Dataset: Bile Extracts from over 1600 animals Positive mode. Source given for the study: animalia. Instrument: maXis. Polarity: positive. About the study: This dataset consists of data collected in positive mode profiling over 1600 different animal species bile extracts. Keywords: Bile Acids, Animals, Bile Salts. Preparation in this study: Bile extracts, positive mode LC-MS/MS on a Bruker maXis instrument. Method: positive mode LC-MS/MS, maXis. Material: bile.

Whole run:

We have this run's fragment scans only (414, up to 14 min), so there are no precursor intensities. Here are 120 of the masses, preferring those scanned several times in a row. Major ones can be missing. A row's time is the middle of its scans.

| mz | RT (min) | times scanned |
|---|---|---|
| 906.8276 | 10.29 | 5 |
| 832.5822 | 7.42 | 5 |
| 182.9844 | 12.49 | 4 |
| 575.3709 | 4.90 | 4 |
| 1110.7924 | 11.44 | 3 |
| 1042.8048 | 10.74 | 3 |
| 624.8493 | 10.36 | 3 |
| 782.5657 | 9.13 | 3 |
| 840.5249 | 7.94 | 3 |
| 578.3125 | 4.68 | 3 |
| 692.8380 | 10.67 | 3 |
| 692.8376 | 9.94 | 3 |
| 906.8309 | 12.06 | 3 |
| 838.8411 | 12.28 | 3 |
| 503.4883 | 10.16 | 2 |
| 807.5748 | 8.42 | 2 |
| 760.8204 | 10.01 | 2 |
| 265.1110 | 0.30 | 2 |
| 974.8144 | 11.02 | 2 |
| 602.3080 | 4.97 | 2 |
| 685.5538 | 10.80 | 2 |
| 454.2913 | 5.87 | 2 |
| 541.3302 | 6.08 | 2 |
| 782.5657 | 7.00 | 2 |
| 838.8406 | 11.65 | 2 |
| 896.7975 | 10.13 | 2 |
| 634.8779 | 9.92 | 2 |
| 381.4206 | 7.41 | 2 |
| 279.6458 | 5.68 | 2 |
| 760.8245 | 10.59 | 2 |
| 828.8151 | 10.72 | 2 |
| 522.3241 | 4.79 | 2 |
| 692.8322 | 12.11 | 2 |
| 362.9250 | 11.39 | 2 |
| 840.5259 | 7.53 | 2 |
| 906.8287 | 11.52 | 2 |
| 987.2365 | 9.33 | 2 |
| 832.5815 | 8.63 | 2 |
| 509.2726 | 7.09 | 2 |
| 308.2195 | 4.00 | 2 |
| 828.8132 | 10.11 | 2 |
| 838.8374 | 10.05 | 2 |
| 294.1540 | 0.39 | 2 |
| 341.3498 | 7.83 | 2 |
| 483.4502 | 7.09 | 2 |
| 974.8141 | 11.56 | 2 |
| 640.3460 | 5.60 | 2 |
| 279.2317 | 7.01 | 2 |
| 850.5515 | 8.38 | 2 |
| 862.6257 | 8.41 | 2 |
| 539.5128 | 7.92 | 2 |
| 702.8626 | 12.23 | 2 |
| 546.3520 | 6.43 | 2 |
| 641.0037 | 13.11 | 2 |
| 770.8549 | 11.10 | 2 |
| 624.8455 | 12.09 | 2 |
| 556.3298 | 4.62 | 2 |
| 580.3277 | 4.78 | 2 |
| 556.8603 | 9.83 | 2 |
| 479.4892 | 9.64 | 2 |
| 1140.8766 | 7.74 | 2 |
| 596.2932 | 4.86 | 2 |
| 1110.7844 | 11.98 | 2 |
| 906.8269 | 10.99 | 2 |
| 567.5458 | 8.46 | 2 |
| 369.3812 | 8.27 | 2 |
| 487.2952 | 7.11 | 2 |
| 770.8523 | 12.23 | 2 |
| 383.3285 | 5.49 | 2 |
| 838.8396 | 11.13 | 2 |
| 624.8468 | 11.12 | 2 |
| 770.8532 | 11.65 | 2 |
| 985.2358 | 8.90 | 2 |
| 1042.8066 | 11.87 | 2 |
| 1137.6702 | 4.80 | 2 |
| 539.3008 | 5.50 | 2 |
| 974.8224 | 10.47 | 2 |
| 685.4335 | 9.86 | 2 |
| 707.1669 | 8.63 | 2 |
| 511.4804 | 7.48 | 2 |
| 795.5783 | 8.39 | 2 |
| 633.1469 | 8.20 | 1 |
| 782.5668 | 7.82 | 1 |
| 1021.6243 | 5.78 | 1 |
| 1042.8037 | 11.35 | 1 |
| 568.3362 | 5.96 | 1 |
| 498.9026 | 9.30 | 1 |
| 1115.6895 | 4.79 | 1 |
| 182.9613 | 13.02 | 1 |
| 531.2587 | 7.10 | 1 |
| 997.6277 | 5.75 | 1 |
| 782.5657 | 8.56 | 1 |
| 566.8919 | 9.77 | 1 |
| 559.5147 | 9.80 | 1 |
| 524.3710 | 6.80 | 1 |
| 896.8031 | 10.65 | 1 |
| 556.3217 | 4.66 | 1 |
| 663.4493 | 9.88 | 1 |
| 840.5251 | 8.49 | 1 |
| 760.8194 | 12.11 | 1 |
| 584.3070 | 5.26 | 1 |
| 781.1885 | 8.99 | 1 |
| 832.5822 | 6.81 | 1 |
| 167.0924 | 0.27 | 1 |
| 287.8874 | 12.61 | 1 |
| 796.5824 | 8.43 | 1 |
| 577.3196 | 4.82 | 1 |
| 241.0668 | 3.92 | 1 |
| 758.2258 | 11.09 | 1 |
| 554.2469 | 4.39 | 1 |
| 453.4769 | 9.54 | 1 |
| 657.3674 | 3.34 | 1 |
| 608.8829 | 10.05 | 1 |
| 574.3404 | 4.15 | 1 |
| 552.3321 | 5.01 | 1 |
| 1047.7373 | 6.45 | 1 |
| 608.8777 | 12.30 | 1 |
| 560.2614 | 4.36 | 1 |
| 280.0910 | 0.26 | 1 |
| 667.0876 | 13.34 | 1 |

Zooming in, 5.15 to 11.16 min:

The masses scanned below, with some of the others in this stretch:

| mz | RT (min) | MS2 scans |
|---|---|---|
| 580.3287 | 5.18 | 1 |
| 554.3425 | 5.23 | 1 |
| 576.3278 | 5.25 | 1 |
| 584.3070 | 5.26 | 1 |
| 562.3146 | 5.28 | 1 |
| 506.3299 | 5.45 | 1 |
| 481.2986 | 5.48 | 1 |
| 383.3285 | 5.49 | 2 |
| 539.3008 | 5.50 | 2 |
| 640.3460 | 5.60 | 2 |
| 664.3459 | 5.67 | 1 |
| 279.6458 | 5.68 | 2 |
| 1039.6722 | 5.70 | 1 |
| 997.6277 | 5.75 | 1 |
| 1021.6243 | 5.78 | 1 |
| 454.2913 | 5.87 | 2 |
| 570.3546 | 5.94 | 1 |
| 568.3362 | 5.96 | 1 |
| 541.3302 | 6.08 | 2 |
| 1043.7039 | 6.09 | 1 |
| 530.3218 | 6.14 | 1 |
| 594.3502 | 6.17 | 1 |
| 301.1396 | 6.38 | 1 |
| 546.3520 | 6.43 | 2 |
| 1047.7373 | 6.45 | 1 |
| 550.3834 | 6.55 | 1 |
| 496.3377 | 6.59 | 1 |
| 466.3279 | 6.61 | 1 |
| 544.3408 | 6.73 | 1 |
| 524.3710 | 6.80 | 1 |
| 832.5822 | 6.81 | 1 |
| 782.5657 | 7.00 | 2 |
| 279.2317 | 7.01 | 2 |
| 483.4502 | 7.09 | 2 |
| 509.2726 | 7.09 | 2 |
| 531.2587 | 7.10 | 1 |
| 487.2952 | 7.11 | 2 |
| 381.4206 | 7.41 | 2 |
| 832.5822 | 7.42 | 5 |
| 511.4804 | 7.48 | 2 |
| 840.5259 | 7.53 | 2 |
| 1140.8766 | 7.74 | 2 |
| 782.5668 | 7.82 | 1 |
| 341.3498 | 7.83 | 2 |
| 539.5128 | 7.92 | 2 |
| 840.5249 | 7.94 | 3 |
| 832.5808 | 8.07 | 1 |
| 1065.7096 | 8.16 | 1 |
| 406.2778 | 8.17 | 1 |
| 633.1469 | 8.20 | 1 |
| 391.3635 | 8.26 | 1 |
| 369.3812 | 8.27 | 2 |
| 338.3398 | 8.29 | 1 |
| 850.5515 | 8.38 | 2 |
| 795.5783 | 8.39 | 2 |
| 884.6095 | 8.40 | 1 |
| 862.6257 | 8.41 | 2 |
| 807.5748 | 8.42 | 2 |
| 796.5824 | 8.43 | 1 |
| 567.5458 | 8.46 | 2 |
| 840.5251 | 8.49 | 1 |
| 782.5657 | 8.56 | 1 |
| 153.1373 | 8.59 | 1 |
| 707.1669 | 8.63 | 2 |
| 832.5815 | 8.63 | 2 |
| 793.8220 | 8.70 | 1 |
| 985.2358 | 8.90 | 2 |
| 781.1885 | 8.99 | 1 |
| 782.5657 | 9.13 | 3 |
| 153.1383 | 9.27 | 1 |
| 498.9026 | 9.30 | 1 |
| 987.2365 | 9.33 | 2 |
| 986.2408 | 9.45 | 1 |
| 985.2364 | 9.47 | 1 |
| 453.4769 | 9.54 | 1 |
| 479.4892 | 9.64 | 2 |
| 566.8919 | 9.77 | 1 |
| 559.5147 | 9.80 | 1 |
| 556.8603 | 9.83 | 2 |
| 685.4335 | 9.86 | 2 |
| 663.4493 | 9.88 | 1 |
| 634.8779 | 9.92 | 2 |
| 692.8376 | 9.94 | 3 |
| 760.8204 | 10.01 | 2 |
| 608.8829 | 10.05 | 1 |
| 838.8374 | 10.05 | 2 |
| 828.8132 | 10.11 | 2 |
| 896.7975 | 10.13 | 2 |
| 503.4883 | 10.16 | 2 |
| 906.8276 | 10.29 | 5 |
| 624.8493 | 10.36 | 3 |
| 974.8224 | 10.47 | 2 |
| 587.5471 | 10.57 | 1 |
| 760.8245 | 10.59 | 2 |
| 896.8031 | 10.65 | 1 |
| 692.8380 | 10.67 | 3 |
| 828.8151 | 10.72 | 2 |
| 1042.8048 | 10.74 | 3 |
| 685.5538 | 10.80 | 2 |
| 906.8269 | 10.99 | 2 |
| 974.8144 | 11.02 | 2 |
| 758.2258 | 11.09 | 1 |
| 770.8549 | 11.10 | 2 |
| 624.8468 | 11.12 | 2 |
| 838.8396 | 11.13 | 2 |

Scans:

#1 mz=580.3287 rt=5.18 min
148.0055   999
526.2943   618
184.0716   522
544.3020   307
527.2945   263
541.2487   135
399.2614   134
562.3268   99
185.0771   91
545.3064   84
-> Precursor loses 3 H2O to 526.2943. No formula scored well. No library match. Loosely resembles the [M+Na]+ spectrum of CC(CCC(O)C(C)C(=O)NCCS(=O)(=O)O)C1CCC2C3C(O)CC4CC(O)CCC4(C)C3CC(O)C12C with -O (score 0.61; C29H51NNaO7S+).

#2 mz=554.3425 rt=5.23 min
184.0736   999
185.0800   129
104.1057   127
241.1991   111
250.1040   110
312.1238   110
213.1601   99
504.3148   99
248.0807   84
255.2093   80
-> Ion C26H53NO9P+, likely [M+H]+ of C26H52NO9P; structure open. Class: Glycerophospholipids. A better scan would help confirm this.
Chance of each structure for C26H52NO9P [M+H]+: 0.08 CC(=O)OC(COCCCCCCCCCCCCCCCC(=O)O)COP(=O)([O-])OCC[N+](C)(C)C | 0.92 other
Peak formulas, by exact mass: 104.1057 C5H14NO+ | 185.0800 C9H13O4+ | 255.2093 C19H27+

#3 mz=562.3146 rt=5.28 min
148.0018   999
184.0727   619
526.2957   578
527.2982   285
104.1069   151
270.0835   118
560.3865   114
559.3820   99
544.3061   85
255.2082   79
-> Precursor loses 2 H2O to 526.2957. Ranked ion formulas (unconfirmed): C34H44NO6+ 0.64; C27H49NO9P+ 0.31. If C34H44NO6+: fragments: 544.3061 C34H42NO5+, 526.2957 C34H40NO4+, 255.2082 C19H27+, 104.1069 C5H14NO+. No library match.

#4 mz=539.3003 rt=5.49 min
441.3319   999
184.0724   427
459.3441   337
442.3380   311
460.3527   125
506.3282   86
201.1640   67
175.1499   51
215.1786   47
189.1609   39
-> Precursor loses SO3 to 459.3441. No formula scored well. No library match. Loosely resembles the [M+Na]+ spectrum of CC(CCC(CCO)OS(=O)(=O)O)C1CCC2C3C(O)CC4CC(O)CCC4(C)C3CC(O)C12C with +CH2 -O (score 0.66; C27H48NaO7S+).

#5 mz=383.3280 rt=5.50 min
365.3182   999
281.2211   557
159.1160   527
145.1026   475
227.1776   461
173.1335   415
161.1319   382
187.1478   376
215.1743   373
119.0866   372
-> Composition C27H43O+; not identified further. A better scan would help confirm this.

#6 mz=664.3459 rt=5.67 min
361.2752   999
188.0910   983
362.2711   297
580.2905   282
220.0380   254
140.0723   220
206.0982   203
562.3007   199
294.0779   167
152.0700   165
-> Ion C31H55NO12P+, likely [M+H]+ of C31H54NO12P; structure open. A better scan would help confirm this.
Chance of each structure for C31H54NO12P [M+H]+: 0.09 CCCCCC=CCC=CCC=CCC=CCCCC(=O)OC(CO)COP(=O)(O)OCCNCC1(O)OCC(O)C(O)C1O (in silico) | 0.05 CCCCCC=CCC=CCC=CCC=CCCCC(=O)OCC(O)COP(=O)(O)OCCNCC1(O)OCC(O)C(O)C1O (in silico) | 0.86 other
Peak formulas, by exact mass: 152.0700 C8H10NO2+ | 188.0910 C8H14NO4+ | 294.0779 C17H12NO4+ | 580.2905 C26H47NO11P+ loss of C5H8O

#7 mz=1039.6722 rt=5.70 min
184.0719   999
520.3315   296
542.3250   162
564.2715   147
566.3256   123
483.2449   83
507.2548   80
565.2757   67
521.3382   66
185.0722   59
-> Probably LPC 18:2, C26H50NO7P, as [2M+H]+. Another ion of the same compound would help confirm this.
Peak formulas, by exact mass: 184.0719 C5H15NO4P+

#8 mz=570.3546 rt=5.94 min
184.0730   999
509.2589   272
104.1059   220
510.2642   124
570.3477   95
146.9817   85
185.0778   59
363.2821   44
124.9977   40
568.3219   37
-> Ion C30H53NO7P+, likely [M+H]+ of C30H52NO7P; structure open. A better scan would help confirm this.
Peak formulas, by exact mass: 104.1059 C5H14NO+ | 184.0730 C5H15NO4P+ | 570.3477 C30H53NO7P+ precursor

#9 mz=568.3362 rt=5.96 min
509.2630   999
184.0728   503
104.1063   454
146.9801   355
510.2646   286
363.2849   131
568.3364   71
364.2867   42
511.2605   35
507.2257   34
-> Ion C28H52NNaO7P+, likely [M+Na]+ of C28H52NO7P; structure open. Class: Glycerophospholipids.
Peak formulas, by exact mass: 104.1063 C5H14NO+ | 146.9801 C2H5NaO4P+ | 509.2630 C25H43NaO7P+ loss of C3H9N | 568.3364 C28H52NNaO7P+ precursor

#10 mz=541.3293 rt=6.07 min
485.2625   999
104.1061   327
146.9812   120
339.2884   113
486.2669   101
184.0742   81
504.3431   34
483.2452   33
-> Best ion formula, uncertain: C27H51NaO7P+. Another ion of the same compound would help confirm this.
Peak formulas, by exact mass: 146.9812 C2H5NaO4P+ | 485.2625 C23H43NaO7P+ loss of C4H8

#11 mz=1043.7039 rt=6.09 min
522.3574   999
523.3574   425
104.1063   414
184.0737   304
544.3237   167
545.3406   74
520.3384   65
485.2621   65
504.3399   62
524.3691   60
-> Composition C52H105N2O14P2+; not identified further. Some main peaks are unassigned, so the spectrum may be mixed.

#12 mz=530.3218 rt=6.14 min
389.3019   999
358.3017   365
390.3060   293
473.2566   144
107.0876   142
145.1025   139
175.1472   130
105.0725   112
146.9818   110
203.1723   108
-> Probably LPE 22:4, C27H48NO7P, as [M+H]+.
Peak formulas, by exact mass: 175.1472 C13H19+ | 389.3019 C25H41O3+

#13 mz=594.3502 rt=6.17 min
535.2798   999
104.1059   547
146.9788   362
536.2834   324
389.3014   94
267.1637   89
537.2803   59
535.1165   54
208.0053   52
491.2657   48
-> Tentatively the lipid LPC 22:4 (C30H54NO7P, [M+Na]+).
Peak formulas, by exact mass: 104.1059 C5H14NO+ | 535.2798 C27H45NaO7P+ loss of C3H9N

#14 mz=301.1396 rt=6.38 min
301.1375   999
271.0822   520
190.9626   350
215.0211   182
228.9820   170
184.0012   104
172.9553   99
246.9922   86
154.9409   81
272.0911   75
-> Best ion formula, uncertain: C16H22NaO4+. A better scan would help confirm this. Some main peaks are unassigned, so the spectrum may be mixed.

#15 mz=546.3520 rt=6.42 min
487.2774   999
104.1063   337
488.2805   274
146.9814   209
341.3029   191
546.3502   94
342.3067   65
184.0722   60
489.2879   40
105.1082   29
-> C26H54NO7P, seen as [M+Na]+: LPC 18:0.
Peak formulas, by exact mass: 104.1063 C5H14NO+ | 146.9814 C2H5NaO4P+ | 341.3029 C21H41O3+ | 487.2774 C23H45NaO7P+ loss of C3H9N | 546.3502 C26H54NNaO7P+ precursor

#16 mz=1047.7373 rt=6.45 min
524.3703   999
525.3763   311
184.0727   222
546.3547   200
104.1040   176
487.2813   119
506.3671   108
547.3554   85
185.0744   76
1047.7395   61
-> Appears at about the same time as scan 15, and together they fit one molecule, C26H54NO7P, as [M+Na]+ there and [2M+H]+ here. The ion is then C52H109N2O14P2+.

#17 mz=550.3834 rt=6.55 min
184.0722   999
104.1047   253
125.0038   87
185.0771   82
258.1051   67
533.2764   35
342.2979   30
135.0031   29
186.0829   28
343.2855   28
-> Lipid LPC 20:1 (C28H56NO7P, [M+H]+); chains and positions are not fixed. A better scan would help confirm this.
Peak formulas, by exact mass: 184.0722 C5H15NO4P+

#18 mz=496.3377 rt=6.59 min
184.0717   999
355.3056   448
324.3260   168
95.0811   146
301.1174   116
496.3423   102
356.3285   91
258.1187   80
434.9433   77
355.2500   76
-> Best ion formula, uncertain: C24H51NO7P+.
Peak formulas, by exact mass: 184.0717 C5H15NO4P+ | 324.3260 C21H42NO+ | 496.3423 C24H51NO7P+ precursor

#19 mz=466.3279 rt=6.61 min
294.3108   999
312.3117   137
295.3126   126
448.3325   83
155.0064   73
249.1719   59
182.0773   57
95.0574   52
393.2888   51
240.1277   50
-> Composition C23H49NO6P+; not identified further. A better scan would help confirm this.

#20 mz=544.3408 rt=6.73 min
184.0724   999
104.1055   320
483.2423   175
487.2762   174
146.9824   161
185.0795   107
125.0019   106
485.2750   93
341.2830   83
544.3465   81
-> Probably LPC 20:4, C28H50NO7P, as [M+H]+.
Peak formulas, by exact mass: 104.1055 C5H14NO+ | 146.9824 C4H4O4P+ | 184.0724 C5H15NO4P+ | 185.0795 C9H13O4+ | 341.2830 C24H37O+ | 487.2762 C25H44O7P+ loss of C3H7N

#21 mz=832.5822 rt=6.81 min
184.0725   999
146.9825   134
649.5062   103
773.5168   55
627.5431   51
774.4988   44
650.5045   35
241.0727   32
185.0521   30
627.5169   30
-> Ion C48H83NO8P+, likely [M+H]+ of C48H82NO8P; structure open.
Peak formulas, by exact mass: 146.9825 C4H4O4P+ | 184.0725 C5H15NO4P+ | 773.5168 C45H74O8P+ loss of C3H9N | 774.4988 C44H73NO8P+ loss of C4H10

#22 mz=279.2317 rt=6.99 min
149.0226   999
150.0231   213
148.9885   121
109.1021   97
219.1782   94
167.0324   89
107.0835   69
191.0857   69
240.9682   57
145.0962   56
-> Composition C18H31O2+; not identified further. A better scan would help confirm this. Some main peaks are unassigned, so the spectrum may be mixed.

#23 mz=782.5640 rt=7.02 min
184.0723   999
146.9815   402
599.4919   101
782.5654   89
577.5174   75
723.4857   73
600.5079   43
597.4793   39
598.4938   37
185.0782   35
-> Best ion formula, uncertain: C42H82NNaO8P+. Class: Glycerophospholipids.
Peak formulas, by exact mass: 146.9815 C2H5NaO4P+ | 723.4857 C39H73NaO8P+ loss of C3H9N | 782.5654 C42H82NNaO8P+ precursor

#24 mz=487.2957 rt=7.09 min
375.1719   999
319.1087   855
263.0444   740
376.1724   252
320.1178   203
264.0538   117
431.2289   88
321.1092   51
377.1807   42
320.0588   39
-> [M+H]+ of C29H43O4P; best candidate, uncertain: CC(C)(C)c1cc2c(c(C(C)(C)C)c1)OP(=O)(O)Oc1c(cc(C(C)(C)C)cc1C(C)(C)C)C2.
Chance of each structure for C29H43O4P [M+H]+: 0.57 CC(C)(C)c1cc2c(c(C(C)(C)C)c1)OP(=O)(O)Oc1c(cc(C(C)(C)C)cc1C(C)(C)C)C2 | 0.43 other
Peak formulas, by exact mass: 263.0444 C13H12O4P+ | 319.1087 C17H20O4P+ | 375.1719 C21H28O4P+

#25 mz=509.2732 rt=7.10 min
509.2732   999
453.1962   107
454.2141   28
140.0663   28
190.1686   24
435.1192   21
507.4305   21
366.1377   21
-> Best ion formula, uncertain: C29H43NaO4P+. Another ion of the same compound would help confirm this.

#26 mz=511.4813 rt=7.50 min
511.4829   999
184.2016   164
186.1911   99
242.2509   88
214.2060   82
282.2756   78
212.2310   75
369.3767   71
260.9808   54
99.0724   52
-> No formula scored well. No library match.

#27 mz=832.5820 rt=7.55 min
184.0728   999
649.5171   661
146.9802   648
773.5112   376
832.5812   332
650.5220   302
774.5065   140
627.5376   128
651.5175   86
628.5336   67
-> Best ion formula, uncertain: C46H84NNaO8P+. Class: Glycerophospholipids.
Peak formulas, by exact mass: 146.9802 C2H5NaO4P+ | 773.5112 C43H75NaO8P+ loss of C3H9N | 774.5065 C42H74NNaO8P+ loss of C4H10 | 832.5812 C46H84NNaO8P+ precursor

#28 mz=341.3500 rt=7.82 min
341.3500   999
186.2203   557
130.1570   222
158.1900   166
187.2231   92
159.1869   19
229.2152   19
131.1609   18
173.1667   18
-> Best ion formula, uncertain: C21H45N2O+. Class: Organic carbonic acids and derivatives. A better scan would help confirm this.
Chance of each structure for C21H44N2O [M+H]+: 0.16 1-dodecyl-3-octylurea, CCCCCCCCCCCCNC(=O)NCCCCCCCC | 0.84 other
Peak formulas, by exact mass: 158.1900 C10H24N+ | 186.2203 C12H28N+ | 341.3500 C21H45N2O+ precursor

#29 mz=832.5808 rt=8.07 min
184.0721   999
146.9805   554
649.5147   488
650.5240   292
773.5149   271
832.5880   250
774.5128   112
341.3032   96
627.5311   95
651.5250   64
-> Best ion formula, uncertain: C46H84NNaO8P+. Class: Glycerophospholipids.
Peak formulas, by exact mass: 146.9805 C2H5NaO4P+ | 341.3032 C21H41O3+ | 832.5880 C46H84NNaO8P+ precursor

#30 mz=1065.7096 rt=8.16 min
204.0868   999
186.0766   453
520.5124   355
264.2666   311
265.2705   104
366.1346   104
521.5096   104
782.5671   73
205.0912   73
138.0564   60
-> [M+H]+ of C54H100N2O18; a weak lead is CCCCCCCCCCCCCC=CC(O)C(COC1OC(CO)C(OC2OC(CO)C(O)C(OC3OC(CO)C(O)C(O)C3NC(C)=O)C2O)C(O)C1O)NC(=O)CCCCCCCCCCCCCCC or something close to it. A better scan would help confirm this.
Chance of each structure for C54H100N2O18 [M+H]+: 0.16 CCCCCCCCCCCCCC=CC(O)C(COC1OC(CO)C(OC2OC(CO)C(O)C(OC3OC(CO)C(O)C(O)C3NC(C)=O)C2O)C(O)C1O)NC(=O)CCCCCCCCCCCCCCC | 0.15 GA2 d18:1/16:0, CCCCCCCCCCCCCC=CC(O)C(COC1OC(CO)C(OC2OC(CO)C(OC3OC(CO)C(O)C(O)C3NC(C)=O)C(O)C2O)C(O)C1O)NC(=O)CCCCCCCCCCCCCCC | 0.69 other
Peak formulas, by exact mass: 186.0766 C8H12NO4+ | 204.0868 C8H14NO5+ | 264.2666 C18H34N+ | 366.1346 C21H20NO5+ | 782.5671 C40H80NO13+

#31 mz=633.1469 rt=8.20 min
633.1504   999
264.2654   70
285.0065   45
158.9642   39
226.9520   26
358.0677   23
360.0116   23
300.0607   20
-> Likely siloxane background ion. A better scan would help confirm this.

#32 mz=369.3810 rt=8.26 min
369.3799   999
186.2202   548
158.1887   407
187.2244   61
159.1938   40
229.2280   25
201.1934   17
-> [M+H]+ of C23H48N2O; probably 1-decyl-3-dodecylurea, CCCCCCCCCCCCNC(=O)NCCCCCCCCCC or a near isomer. Class: Organic carbonic acids and derivatives.
Peak formulas, by exact mass: 158.1887 C10H24N+ | 186.2202 C12H28N+ | 229.2280 C13H29N2O+ | 369.3799 C23H49N2O+ precursor

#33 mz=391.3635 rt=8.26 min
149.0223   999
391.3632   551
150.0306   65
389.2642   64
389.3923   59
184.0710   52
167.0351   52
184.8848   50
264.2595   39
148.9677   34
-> Appears at about the same time as scan 32, and the two masses fit one molecule, C23H48N2O, as [M+H]+ there and [M+Na]+ here. The ion is then C23H48N2NaO+.

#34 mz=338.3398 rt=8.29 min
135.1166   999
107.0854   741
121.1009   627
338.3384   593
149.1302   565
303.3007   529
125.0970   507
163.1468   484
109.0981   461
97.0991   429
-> Ion C22H44NO+, likely [M+H]+ of C22H43NO; structure open. Class: Fatty Acyls.
Peak formulas, by exact mass: 107.0854 C8H11+ | 121.1009 C9H13+ | 125.0970 C8H13O+ | 135.1166 C10H15+ | 163.1468 C12H19+ | 338.3384 C22H44NO+ precursor

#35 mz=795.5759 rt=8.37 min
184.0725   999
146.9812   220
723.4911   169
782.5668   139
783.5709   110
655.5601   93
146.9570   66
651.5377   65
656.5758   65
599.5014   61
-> Best ion formula, uncertain: C45H81NO8P+.

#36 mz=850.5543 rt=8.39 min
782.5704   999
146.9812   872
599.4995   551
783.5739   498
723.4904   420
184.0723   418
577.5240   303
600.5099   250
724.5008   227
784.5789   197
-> Best ion formula, uncertain: C45H82NNaO10P+. Another ion of the same compound would help confirm this.
Peak formulas, by exact mass: 146.9812 C2H5NaO4P+

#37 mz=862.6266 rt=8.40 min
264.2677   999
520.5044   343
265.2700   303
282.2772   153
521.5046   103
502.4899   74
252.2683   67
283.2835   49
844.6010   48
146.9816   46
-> Tentatively the lipid Hex2Cer 34:1;O2 (C46H87NO13, [M+H]+).
Peak formulas, by exact mass: 252.2683 C17H34N+ | 264.2677 C18H34N+ | 282.2772 C18H36NO+ | 520.5044 C34H66NO2+

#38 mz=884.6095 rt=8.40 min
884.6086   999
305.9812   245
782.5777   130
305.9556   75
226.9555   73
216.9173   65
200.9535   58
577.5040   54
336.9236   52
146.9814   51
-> Appears at about the same time as scan 37, and together they fit one molecule, C46H87NO13, as [M+H]+ there and [M+Na]+ here. Probably Hex2Cer 34:1;O2, C46H87NO13, as [M+Na]+. Another ion of the same compound would help confirm this.
Peak formulas, by exact mass: 577.5040 C33H69O7+ | 884.6086 C46H87NNaO13+ precursor

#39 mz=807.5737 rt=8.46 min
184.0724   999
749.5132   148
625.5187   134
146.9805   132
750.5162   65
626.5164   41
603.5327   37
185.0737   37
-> Probably PC 38:6, C46H80NO8P, as [M+H]+. What was isolated is the M+1 isotope of that ion.

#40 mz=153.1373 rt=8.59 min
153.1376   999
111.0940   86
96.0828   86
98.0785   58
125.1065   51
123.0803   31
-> Composition C9H17N2+; not identified further. A better scan would help confirm this.

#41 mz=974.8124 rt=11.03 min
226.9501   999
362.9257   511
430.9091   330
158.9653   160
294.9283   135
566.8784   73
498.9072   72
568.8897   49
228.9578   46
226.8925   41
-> Best ion formula, uncertain: C63H108NO6+. A better scan would help confirm this. Some main peaks are unassigned, so the spectrum may be mixed.

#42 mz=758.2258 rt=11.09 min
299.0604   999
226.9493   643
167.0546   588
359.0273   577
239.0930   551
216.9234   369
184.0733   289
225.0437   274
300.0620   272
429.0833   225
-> Likely siloxane background ion. A better scan would help confirm this.

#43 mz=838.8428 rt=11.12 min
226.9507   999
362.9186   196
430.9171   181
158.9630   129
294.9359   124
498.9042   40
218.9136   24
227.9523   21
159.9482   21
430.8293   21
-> Likely salt cluster ion.

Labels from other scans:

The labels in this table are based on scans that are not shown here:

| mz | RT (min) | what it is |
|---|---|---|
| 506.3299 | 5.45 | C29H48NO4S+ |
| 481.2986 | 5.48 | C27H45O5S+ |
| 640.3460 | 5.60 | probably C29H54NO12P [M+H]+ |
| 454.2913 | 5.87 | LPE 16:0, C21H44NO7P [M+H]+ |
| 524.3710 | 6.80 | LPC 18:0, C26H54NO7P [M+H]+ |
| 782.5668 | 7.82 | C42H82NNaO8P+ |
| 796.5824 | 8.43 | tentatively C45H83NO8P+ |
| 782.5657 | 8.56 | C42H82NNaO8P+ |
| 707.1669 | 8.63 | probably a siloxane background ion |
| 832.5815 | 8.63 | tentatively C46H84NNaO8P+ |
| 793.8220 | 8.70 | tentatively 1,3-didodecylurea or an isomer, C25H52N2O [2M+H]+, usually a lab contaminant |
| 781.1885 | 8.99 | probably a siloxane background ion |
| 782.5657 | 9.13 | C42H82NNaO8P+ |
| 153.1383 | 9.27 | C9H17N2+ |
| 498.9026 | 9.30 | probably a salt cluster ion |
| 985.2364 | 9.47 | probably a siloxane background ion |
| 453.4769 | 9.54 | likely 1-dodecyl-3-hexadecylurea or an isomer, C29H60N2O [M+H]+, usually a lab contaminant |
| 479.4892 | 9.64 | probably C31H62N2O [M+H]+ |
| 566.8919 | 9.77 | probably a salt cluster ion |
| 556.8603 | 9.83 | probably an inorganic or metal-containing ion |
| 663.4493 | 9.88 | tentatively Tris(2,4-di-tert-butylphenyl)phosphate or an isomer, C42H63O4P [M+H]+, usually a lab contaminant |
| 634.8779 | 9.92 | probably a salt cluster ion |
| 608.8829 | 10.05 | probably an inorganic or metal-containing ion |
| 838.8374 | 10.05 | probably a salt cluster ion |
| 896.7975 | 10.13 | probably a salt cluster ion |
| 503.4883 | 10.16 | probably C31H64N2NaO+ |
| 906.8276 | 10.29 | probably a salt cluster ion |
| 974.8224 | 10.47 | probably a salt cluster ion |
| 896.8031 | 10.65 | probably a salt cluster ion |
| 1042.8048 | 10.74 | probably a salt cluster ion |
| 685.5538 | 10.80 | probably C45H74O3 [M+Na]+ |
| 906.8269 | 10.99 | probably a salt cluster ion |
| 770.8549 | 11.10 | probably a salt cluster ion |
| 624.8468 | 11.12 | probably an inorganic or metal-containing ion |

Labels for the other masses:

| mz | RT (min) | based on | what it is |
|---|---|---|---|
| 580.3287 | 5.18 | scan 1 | no label |
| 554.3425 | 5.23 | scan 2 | probably C26H52NO9P [M+H]+ |
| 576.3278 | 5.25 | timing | probably [M+Na]+ of the molecule that gives 554.3425 (C26H52NO9P) |
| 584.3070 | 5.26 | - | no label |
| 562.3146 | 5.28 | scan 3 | no label |
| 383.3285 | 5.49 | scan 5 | probably C27H43O+ |
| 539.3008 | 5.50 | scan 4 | no label |
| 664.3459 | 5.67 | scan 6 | probably C31H54NO12P [M+H]+ |
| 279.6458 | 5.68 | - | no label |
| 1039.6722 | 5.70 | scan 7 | likely LPC 18:2, C26H50NO7P [2M+H]+ |
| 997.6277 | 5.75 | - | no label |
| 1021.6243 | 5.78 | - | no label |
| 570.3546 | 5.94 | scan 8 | probably C30H52NO7P [M+H]+ |
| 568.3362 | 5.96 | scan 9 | probably C28H52NO7P [M+Na]+ |
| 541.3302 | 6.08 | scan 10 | tentatively C27H51NaO7P+ |
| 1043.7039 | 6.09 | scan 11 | probably C52H105N2O14P2+ (the spectrum may be mixed) |
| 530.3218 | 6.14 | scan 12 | likely LPE 22:4, C27H48NO7P [M+H]+ |
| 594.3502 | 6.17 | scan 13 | tentatively LPC 22:4, C30H54NO7P [M+Na]+ |
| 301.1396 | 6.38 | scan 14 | tentatively C16H22NaO4+ (the spectrum may be mixed) |
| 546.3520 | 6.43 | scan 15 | putatively LPC 18:0, C26H54NO7P [M+Na]+ |
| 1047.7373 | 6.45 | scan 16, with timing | probably [2M+H]+ of the molecule that gives 546.3520 (putatively LPC 18:0) |
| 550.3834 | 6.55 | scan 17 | likely LPC 20:1, C28H56NO7P [M+H]+ |
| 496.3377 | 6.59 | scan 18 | tentatively C24H51NO7P+ |
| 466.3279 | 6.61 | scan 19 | probably C23H49NO6P+ |
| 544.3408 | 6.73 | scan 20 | likely LPC 20:4, C28H50NO7P [M+H]+ |
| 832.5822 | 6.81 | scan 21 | probably C48H82NO8P [M+H]+ |
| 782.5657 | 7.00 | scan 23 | tentatively C42H82NNaO8P+ |
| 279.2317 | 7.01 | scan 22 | probably C18H31O2+ (the spectrum may be mixed) |
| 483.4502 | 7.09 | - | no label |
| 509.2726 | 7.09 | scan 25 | tentatively C29H43NaO4P+ |
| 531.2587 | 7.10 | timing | probably [M+2Na-H]+ of the molecule that gives 487.2952 (C29H43O4P), usually a lab contaminant |
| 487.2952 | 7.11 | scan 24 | tentatively CC(C)(C)c1cc2c(c(C(C)(C)C)c1)OP(=O)(O)Oc1c(cc(C(C)(C)C)cc1C(C)(C)C)C2, C29H43O4P [M+H]+, usually a lab contaminant |
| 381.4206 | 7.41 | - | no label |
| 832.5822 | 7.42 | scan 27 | tentatively C46H84NNaO8P+ |
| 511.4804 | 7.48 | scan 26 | no label |
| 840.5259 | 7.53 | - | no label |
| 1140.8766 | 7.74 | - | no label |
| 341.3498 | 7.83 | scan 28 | tentatively C21H45N2O+ |
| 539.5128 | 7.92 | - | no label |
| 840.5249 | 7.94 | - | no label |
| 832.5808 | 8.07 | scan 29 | tentatively C46H84NNaO8P+ |
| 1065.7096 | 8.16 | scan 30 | tentatively CCCCCCCCCCCCCC=CC(O)C(COC1OC(CO)C(OC2OC(CO)C(O)C(OC3OC(CO)C(O)C(O)C3NC(C)=O)C2O)C(O)C1O)NC(=O)CCCCCCCCCCCCCCC or an isomer, C54H100N2O18 [M+H]+ |
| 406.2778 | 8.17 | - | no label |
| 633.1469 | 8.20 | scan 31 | probably a siloxane background ion |
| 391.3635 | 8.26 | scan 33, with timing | probably [M+Na]+ of the molecule that gives 369.3812 (likely 1-decyl-3-dodecylurea or an isomer), usually a lab contaminant |
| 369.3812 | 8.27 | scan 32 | likely 1-decyl-3-dodecylurea or an isomer, C23H48N2O [M+H]+, usually a lab contaminant |
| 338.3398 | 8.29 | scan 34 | probably C22H43NO [M+H]+ |
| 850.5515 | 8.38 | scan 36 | tentatively C45H82NNaO10P+ |
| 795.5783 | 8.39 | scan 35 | perhaps an isotope peak of C45H81NO8P+ |
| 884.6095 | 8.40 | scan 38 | likely Hex2Cer 34:1;O2, C46H87NO13 [M+Na]+ |
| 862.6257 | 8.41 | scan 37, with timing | probably [M+H]+ of the molecule that gives 884.6095 (likely Hex2Cer 34:1;O2) |
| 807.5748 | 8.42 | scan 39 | perhaps an isotope peak of C46H81NO8P+ |
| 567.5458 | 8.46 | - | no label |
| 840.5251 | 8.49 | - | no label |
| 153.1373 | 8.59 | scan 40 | probably C9H17N2+ |
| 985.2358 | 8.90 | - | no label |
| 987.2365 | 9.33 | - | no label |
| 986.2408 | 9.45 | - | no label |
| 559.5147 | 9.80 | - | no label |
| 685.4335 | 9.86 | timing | probably [M+Na]+ of the molecule that gives 663.4493 (tentatively Tris(2,4-di-tert-butylphenyl)phosphate or an isomer), usually a lab contaminant |
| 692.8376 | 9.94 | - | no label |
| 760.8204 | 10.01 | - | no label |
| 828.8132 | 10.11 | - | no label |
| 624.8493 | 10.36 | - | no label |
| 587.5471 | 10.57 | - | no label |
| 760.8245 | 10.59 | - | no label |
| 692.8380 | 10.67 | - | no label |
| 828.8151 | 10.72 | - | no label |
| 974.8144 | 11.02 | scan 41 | tentatively C63H108NO6+ (the spectrum may be mixed) |
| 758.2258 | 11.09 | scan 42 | probably a siloxane background ion |
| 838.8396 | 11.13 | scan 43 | probably a salt cluster ion |

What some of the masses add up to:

- At 5.23 min, 2 masses probably come from one molecule, C26H52NO9P: 554.3425 [M+H]+ and 576.3278 [M+Na]+.
- At 6.43 min, 2 masses probably come from one molecule, putatively LPC 18:0 (C26H54NO7P): 546.3520 [M+Na]+ and 1047.7373 [2M+H]+.
- At 7.11 min, 2 masses probably come from one molecule, tentatively CC(C)(C)c1cc2c(c(C(C)(C)C)c1)OP(=O)(O)Oc1c(cc(C(C)(C)C)cc1C(C)(C)C)C2 (C29H43O4P), usually a lab contaminant: 487.2952 [M+H]+ and 531.2587 [M+2Na-H]+.
- At 8.27 min, 2 masses probably come from one molecule, likely 1-decyl-3-dodecylurea or an isomer (C23H48N2O), usually a lab contaminant: 369.3812 [M+H]+ and 391.3635 [M+Na]+.
- At 8.40 min, 2 masses probably come from one molecule, likely Hex2Cer 34:1;O2 (C46H87NO13): 884.6095 [M+Na]+ and 862.6257 [M+H]+.
- At 9.88 min, 2 masses probably come from one molecule, tentatively Tris(2,4-di-tert-butylphenyl)phosphate or an isomer (C42H63O4P), usually a lab contaminant: 663.4493 [M+H]+ and 685.4335 [M+Na]+.